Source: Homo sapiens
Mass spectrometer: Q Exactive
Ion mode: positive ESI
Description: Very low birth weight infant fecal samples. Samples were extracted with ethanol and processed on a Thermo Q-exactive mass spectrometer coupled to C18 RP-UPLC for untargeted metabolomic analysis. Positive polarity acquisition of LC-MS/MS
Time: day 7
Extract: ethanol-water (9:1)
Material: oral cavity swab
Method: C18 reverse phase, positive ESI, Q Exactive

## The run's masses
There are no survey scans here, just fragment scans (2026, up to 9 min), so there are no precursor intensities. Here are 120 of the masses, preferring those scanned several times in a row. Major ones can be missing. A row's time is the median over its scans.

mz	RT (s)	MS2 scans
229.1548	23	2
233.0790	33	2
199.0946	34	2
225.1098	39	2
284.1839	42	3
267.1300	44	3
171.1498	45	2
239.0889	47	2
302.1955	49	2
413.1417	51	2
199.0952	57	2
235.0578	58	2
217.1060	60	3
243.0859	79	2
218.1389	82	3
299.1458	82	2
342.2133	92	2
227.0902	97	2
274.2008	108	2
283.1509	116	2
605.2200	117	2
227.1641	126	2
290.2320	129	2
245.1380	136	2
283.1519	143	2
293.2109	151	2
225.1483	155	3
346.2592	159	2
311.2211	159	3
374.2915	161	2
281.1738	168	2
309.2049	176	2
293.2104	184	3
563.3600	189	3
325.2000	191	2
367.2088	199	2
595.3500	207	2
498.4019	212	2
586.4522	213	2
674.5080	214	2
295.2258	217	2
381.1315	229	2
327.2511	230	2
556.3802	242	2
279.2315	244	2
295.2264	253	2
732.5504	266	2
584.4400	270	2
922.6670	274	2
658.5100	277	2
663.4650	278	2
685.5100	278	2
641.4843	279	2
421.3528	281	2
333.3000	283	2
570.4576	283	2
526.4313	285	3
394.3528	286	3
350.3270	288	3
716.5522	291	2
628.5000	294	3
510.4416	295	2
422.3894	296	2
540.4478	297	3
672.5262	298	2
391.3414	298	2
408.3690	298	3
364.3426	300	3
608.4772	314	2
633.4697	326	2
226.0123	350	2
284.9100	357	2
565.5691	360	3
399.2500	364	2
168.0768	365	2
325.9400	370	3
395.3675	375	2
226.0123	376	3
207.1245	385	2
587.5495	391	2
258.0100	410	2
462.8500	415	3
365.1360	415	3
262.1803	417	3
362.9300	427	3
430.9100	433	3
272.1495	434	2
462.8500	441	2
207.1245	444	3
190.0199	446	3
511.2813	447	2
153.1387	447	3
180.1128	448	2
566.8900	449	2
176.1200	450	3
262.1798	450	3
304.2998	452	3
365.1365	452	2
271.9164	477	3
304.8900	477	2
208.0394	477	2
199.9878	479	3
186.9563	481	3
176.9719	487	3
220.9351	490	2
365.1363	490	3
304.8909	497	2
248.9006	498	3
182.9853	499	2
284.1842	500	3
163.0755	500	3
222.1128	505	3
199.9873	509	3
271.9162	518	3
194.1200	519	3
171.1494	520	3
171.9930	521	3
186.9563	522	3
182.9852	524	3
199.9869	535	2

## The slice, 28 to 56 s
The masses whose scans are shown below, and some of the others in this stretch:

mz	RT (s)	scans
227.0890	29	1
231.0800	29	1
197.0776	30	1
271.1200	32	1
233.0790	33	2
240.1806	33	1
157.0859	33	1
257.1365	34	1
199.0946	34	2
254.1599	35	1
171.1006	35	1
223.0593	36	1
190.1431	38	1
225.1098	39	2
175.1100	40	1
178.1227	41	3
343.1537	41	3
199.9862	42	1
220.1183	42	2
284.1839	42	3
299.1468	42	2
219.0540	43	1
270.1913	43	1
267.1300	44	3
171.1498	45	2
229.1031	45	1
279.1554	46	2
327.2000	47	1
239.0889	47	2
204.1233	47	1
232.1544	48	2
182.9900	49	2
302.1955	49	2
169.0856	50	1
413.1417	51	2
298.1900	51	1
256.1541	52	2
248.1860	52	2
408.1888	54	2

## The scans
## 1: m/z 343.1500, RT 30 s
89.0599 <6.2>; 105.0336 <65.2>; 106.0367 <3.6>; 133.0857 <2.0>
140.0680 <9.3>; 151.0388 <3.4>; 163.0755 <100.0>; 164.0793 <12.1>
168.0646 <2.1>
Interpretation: Small ions: 89.0599 C4H9O2+. Ranked ion formulas (unconfirmed): C15H23N2O7+ 0.44.

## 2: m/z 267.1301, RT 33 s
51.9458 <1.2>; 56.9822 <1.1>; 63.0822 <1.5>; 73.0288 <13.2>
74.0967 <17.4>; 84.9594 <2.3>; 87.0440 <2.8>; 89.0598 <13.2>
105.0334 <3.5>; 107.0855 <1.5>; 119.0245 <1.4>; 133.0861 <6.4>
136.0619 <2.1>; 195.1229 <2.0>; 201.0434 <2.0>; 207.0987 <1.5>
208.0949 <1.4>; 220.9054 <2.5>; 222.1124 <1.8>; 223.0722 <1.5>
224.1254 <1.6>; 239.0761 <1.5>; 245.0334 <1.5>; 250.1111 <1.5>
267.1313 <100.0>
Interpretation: Small ions: 107.0855 C8H11+, 89.0598 C4H9O2+, 87.0440 C4H7O2+, 74.0967 C4H12N+, 73.0288 C3H5O2+. Ranked ion formulas (unconfirmed): C8H19N4O6+ 0.13.

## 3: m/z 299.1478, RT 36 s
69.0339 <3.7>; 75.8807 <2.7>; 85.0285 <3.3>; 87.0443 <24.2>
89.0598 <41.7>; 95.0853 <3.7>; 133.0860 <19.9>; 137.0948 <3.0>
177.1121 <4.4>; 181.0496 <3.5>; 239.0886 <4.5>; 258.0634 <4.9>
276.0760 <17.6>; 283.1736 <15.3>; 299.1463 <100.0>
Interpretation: Best ion formula, uncertain: C13H24NaO6+. A better scan would help confirm this. (p = 0.63).
Fragment ions: 69.0339 = C4H5O+ | 85.0285 = C4H5O2+ | 87.0443 = C4H7O2+ | 89.0598 = C4H9O2+ | 95.0853 = C7H11+ | 133.0860 = C6H13O3+ | 177.1121 = C8H17O4+ | 239.0886 = C10H16NaO5+ | 299.1463 = C13H24NaO6+ precursor

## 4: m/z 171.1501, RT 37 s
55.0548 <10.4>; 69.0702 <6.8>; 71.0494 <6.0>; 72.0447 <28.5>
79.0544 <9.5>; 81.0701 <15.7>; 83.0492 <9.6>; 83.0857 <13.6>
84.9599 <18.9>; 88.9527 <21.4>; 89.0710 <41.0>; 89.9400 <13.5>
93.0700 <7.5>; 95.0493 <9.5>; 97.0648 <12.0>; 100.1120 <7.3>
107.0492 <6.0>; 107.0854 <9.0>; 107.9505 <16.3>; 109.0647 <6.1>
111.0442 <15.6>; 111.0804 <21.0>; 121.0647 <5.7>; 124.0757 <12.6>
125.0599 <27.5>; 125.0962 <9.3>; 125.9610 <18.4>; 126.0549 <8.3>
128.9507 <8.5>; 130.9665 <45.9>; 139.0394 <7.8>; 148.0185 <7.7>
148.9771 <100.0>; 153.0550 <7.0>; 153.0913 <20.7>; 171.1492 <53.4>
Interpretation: Best ion formula, uncertain: C9H19N2O+. Much of the strong signal is not assigned to this ion.

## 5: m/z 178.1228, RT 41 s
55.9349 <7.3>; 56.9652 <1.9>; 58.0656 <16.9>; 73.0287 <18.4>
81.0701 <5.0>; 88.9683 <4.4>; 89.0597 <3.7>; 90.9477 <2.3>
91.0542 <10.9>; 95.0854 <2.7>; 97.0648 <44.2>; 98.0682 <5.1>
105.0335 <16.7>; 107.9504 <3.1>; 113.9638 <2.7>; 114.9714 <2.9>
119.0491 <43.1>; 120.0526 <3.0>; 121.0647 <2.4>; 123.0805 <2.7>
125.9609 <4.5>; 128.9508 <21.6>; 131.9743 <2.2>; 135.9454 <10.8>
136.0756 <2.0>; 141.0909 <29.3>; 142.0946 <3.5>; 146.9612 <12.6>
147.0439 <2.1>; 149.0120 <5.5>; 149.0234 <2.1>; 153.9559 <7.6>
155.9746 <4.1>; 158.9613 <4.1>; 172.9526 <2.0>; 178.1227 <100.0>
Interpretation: Tentatively trimethyl(phenacyl)azanium, C[N+](C)(C)CC(=O)c1ccccc1 (C11H16NO, [M]+). (p = 0.66).
Fragment ions: 58.0656 = C3H8N+ | 81.0701 = C6H9+ | 91.0542 = C7H7+ | 95.0854 = C7H11+ | 97.0648 = C6H9O+ | 105.0335 = C7H5O+ | 119.0491 = C8H7O+ | 121.0647 = C8H9O+ | 123.0805 = C8H11O+ | 136.0756 = C8H10NO+ | 178.1227 = C11H16NO+ precursor
Chance of each structure for C11H16NO [M]+: trimethyl(phenacyl)azanium, C[N+](C)(C)CC(=O)c1ccccc1: 0.66 | other: 0.34

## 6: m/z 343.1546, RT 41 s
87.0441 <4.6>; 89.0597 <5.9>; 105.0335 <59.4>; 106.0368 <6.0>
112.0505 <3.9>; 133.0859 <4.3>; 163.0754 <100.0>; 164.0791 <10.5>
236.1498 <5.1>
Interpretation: Tentatively Di(propylene glycol) dibenzoate, CC(COCC(C)OC(=O)c1ccccc1)OC(=O)c1ccccc1 (C20H22O5, [M+H]+). (p = 0.60). Class: Benzene and substituted derivatives.
Fragment ions: 87.0441 = C4H7O2+ | 105.0335 = C7H5O+ | 163.0754 = C10H11O2+
Chance of each structure for C20H22O5 [M+H]+: Di(propylene glycol) dibenzoate, CC(COCC(C)OC(=O)c1ccccc1)OC(=O)c1ccccc1: 0.60 | 2-(2-benzoyloxypropoxy)propyl benzoate, CC(COC(=O)c1ccccc1)OCC(C)OC(=O)c1ccccc1: 0.11 | 3-(3-benzoyloxypropoxy)propyl benzoate, O=C(OCCCOCCCOC(=O)c1ccccc1)c1ccccc1: 0.10 | 2-(1-benzoyloxypropan-2-yloxy)propyl benzoate, CC(COC(=O)c1ccccc1)OC(C)COC(=O)c1ccccc1: 0.09 | other: 0.10

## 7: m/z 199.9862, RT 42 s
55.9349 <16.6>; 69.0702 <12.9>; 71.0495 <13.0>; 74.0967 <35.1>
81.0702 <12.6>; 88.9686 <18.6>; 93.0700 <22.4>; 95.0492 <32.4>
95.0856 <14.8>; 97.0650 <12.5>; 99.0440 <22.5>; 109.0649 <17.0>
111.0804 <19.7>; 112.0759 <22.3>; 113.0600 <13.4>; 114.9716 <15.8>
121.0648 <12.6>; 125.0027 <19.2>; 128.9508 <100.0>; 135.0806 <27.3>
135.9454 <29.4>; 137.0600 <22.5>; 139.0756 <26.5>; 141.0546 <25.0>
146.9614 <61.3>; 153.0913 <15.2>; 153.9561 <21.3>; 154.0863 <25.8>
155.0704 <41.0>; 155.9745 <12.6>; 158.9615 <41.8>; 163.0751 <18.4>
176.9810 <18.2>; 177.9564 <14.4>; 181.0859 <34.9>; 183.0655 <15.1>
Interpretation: Likely iron adduct ion: FeC5H8N2O3+. A better scan would help confirm this. (p = 0.92)

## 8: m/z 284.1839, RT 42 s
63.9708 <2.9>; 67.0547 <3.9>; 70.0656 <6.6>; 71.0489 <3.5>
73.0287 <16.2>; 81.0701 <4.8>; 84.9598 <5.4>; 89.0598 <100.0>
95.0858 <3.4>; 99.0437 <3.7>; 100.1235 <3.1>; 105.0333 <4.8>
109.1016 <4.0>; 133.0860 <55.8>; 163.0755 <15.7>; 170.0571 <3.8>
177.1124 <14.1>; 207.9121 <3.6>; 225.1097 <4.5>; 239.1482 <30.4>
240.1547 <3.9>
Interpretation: Small ions: 89.0598 C4H9O2+, 73.0287 C3H5O2+, 70.0656 C4H8N+.

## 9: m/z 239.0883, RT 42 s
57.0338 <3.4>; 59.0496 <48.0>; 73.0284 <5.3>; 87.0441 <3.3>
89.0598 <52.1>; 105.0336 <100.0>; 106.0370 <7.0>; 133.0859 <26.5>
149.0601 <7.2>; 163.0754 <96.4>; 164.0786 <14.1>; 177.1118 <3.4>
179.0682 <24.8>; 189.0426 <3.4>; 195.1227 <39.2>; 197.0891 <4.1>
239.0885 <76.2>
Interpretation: Best ion formula, uncertain: C10H16NaO5+. A better scan would help confirm this. (p = 0.66).
Fragment ions: 59.0496 = C3H7O+ | 73.0284 = C3H5O2+ | 89.0598 = C4H9O2+ | 105.0336 = C7H5O+ | 133.0859 = C6H13O3+ | 149.0601 = C9H9O2+ | 163.0754 = C10H11O2+ | 179.0682 = C8H12NaO3+ | 239.0885 = C10H16NaO5+ precursor

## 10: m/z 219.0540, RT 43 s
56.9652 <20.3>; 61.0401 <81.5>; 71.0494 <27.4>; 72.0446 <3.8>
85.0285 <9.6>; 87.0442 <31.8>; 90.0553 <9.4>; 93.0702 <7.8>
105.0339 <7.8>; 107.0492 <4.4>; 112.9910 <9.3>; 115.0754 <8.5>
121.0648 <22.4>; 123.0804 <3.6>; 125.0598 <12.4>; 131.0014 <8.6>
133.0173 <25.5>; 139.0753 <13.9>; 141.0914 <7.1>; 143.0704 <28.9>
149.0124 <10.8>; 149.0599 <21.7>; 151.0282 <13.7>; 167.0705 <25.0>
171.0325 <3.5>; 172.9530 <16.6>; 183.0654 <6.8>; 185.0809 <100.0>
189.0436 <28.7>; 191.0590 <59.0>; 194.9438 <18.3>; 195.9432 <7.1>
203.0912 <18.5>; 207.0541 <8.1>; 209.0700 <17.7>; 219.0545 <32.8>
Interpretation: Likely calcium adduct ion: CaC7H15O5+. A better scan would help confirm this. (p = 0.95)

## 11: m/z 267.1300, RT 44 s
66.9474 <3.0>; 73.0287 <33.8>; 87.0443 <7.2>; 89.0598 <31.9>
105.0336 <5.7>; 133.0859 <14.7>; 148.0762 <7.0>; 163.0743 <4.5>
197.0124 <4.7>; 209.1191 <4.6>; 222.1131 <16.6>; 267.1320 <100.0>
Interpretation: Best ion formula, uncertain: C11H20N2NaO4+. Another ion of the same compound would help confirm this. (p = 0.59).
Fragment ions: 73.0287 = C3H5O2+ | 87.0443 = C4H7O2+ | 89.0598 = C4H9O2+ | 105.0336 = C7H5O+ | 133.0859 = C6H13O3+ | 148.0762 = C9H10NO+ | 267.1320 = C11H20N2NaO4+ precursor

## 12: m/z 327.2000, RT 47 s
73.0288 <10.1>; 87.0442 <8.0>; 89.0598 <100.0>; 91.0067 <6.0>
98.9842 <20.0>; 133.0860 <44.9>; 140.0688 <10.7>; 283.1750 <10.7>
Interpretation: Tentatively heptaethylene glycol, OCCOCCOCCOCCOCCOCCOCCO (C14H30O8, [M+H]+). (p = 0.58). Class: Organooxygen compounds.
Fragment ions: 73.0288 = C3H5O2+ | 87.0442 = C4H7O2+ | 89.0598 = C4H9O2+ | 133.0860 = C6H13O3+ | 283.1750 = C12H27O7+
Chance of each structure for C14H30O8 [M+H]+: heptaethylene glycol, OCCOCCOCCOCCOCCOCCOCCO: 0.58 | other: 0.42

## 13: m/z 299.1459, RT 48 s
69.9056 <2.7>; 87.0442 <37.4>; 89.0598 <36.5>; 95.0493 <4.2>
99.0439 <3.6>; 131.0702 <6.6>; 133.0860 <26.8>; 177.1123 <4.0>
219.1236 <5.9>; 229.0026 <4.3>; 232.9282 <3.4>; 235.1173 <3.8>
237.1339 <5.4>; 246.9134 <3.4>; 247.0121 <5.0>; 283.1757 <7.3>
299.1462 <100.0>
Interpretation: Best ion formula, uncertain: C13H24NaO6+. A better scan would help confirm this. (p = 0.77).
Fragment ions: 87.0442 = C4H7O2+ | 89.0598 = C4H9O2+ | 95.0493 = C6H7O+ | 99.0439 = C5H7O2+ | 131.0702 = C6H11O3+ | 133.0860 = C6H13O3+ | 177.1123 = C8H17O4+ | 219.1236 = C10H19O5+ | 235.1173 = C10H19O6+ | 237.1339 = C10H21O6+ | 299.1462 = C13H24NaO6+ precursor

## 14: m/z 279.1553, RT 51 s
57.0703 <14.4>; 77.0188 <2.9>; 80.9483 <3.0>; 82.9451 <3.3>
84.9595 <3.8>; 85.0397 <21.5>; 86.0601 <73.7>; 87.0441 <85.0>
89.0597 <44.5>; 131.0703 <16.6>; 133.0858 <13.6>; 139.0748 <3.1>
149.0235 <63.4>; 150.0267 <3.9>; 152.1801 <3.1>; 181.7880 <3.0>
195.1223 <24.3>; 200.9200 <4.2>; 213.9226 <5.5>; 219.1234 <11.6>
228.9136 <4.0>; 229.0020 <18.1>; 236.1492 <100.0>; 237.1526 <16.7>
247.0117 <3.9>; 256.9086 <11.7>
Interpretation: Mass differences fit HNCO to 236.1492. Small ions: 89.0597 C4H9O2+, 87.0441 C4H7O2+, 86.0601 C4H8NO+, 85.0397 C3H5N2O+, 57.0703 C4H9+. Ranked ion formulas (unconfirmed): C11H23N2O6+ 0.21.

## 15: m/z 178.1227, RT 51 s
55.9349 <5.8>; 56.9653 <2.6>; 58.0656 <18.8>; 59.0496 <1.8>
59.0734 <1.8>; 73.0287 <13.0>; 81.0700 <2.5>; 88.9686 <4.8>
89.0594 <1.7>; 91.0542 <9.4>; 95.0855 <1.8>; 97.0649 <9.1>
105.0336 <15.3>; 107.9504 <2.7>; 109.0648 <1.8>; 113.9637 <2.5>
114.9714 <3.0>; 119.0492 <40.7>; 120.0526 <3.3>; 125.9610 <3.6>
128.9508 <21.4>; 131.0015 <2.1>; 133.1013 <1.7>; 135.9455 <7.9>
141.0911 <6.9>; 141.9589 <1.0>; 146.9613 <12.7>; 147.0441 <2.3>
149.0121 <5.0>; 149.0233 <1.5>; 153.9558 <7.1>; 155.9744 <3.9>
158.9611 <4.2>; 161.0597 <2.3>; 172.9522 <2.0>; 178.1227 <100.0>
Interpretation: Ion C11H16NO+, likely [M]+ of C11H16NO; structure open. (p = 0.81).
Fragment ions: 58.0656 = C3H8N+ | 59.0496 = C3H7O+ | 81.0700 = C6H9+ | 91.0542 = C7H7+ | 95.0855 = C7H11+ | 97.0649 = C6H9O+ | 105.0336 = C7H5O+ | 109.0648 = C7H9O+ | 119.0492 = C8H7O+ | 133.1013 = C10H13+ | 178.1227 = C11H16NO+ precursor
Chance of each structure for C11H16NO [M]+: trimethyl(phenacyl)azanium, C[N+](C)(C)CC(=O)c1ccccc1: 0.51 | other: 0.49

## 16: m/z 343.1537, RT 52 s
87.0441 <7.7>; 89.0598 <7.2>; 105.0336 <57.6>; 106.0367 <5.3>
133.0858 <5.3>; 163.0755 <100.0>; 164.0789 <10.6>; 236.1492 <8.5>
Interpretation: Tentatively Di(propylene glycol) dibenzoate, CC(COCC(C)OC(=O)c1ccccc1)OC(=O)c1ccccc1 (C20H22O5, [M+H]+). (p = 0.60). Class: Benzene and substituted derivatives.
Fragment ions: 87.0441 = C4H7O2+ | 105.0336 = C7H5O+ | 163.0755 = C10H11O2+
Chance of each structure for C20H22O5 [M+H]+: Di(propylene glycol) dibenzoate, CC(COCC(C)OC(=O)c1ccccc1)OC(=O)c1ccccc1: 0.60 | 2-(2-benzoyloxypropoxy)propyl benzoate, CC(COC(=O)c1ccccc1)OCC(C)OC(=O)c1ccccc1: 0.11 | 3-(3-benzoyloxypropoxy)propyl benzoate, O=C(OCCCOCCCOC(=O)c1ccccc1)c1ccccc1: 0.10 | 2-(1-benzoyloxypropan-2-yloxy)propyl benzoate, CC(COC(=O)c1ccccc1)OC(C)COC(=O)c1ccccc1: 0.09 | other: 0.10

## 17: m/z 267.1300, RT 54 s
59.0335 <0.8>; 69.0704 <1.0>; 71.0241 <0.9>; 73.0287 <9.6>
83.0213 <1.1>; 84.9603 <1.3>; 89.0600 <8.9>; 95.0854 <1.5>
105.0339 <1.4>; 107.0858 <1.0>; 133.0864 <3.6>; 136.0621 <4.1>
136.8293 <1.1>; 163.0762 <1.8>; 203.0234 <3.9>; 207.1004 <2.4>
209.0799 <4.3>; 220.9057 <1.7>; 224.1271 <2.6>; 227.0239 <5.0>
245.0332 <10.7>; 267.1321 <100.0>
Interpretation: Small ions: 133.0864 C6H13O3+, 107.0858 C8H11+, 95.0854 C7H11+, 89.0600 C4H9O2+, 73.0287 C3H5O2+, 71.0241 C2H3N2O+.

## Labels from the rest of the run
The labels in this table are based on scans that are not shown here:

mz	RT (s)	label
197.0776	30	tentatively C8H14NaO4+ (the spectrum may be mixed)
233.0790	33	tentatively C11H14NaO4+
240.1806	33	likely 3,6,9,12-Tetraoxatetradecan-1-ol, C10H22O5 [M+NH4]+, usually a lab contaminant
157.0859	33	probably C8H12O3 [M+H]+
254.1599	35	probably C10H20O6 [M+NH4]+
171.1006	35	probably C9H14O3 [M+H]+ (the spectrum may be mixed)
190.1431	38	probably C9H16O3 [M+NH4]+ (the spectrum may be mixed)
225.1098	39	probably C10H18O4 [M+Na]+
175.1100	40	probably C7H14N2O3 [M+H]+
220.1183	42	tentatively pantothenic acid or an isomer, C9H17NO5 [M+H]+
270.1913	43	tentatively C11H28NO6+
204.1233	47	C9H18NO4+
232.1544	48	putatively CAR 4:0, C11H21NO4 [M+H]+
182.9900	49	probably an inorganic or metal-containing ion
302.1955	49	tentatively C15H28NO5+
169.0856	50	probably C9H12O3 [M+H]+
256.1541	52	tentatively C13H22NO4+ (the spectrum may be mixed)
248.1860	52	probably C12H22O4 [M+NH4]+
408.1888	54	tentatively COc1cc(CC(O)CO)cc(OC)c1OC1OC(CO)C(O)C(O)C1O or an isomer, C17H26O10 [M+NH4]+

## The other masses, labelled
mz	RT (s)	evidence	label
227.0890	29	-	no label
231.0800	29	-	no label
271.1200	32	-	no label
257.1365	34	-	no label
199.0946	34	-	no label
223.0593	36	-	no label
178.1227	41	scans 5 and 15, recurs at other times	tentatively trimethyl(phenacyl)azanium, C11H16NO [M]+ (perhaps background, or a peak's tail)
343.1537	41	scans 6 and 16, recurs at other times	tentatively Di(propylene glycol) dibenzoate, C20H22O5 [M+H]+, usually a lab contaminant (perhaps background, or a peak's tail)
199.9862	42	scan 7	probably an iron adduct ion
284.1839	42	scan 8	no label
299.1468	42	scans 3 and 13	tentatively C13H24NaO6+
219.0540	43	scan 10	probably a calcium adduct ion
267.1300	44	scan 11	tentatively C11H20N2NaO4+
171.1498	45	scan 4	tentatively C9H19N2O+ (the spectrum may be mixed)
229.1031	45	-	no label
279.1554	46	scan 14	no label
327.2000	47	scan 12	tentatively heptaethylene glycol, C14H30O8 [M+H]+, usually a lab contaminant
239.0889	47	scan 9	tentatively C10H16NaO5+
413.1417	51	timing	probably [M+Na]+ of the molecule that gives 408.1888 (tentatively COc1cc(CC(O)CO)cc(OC)c1OC1OC(CO)C(O)C(O)C1O or an isomer)
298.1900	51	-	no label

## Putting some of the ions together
- At 54 s, 2 masses probably come from one molecule, tentatively COc1cc(CC(O)CO)cc(OC)c1OC1OC(CO)C(O)C(O)C1O or an isomer (C17H26O10): 408.1888 [M+NH4]+ and 413.1417 [M+Na]+.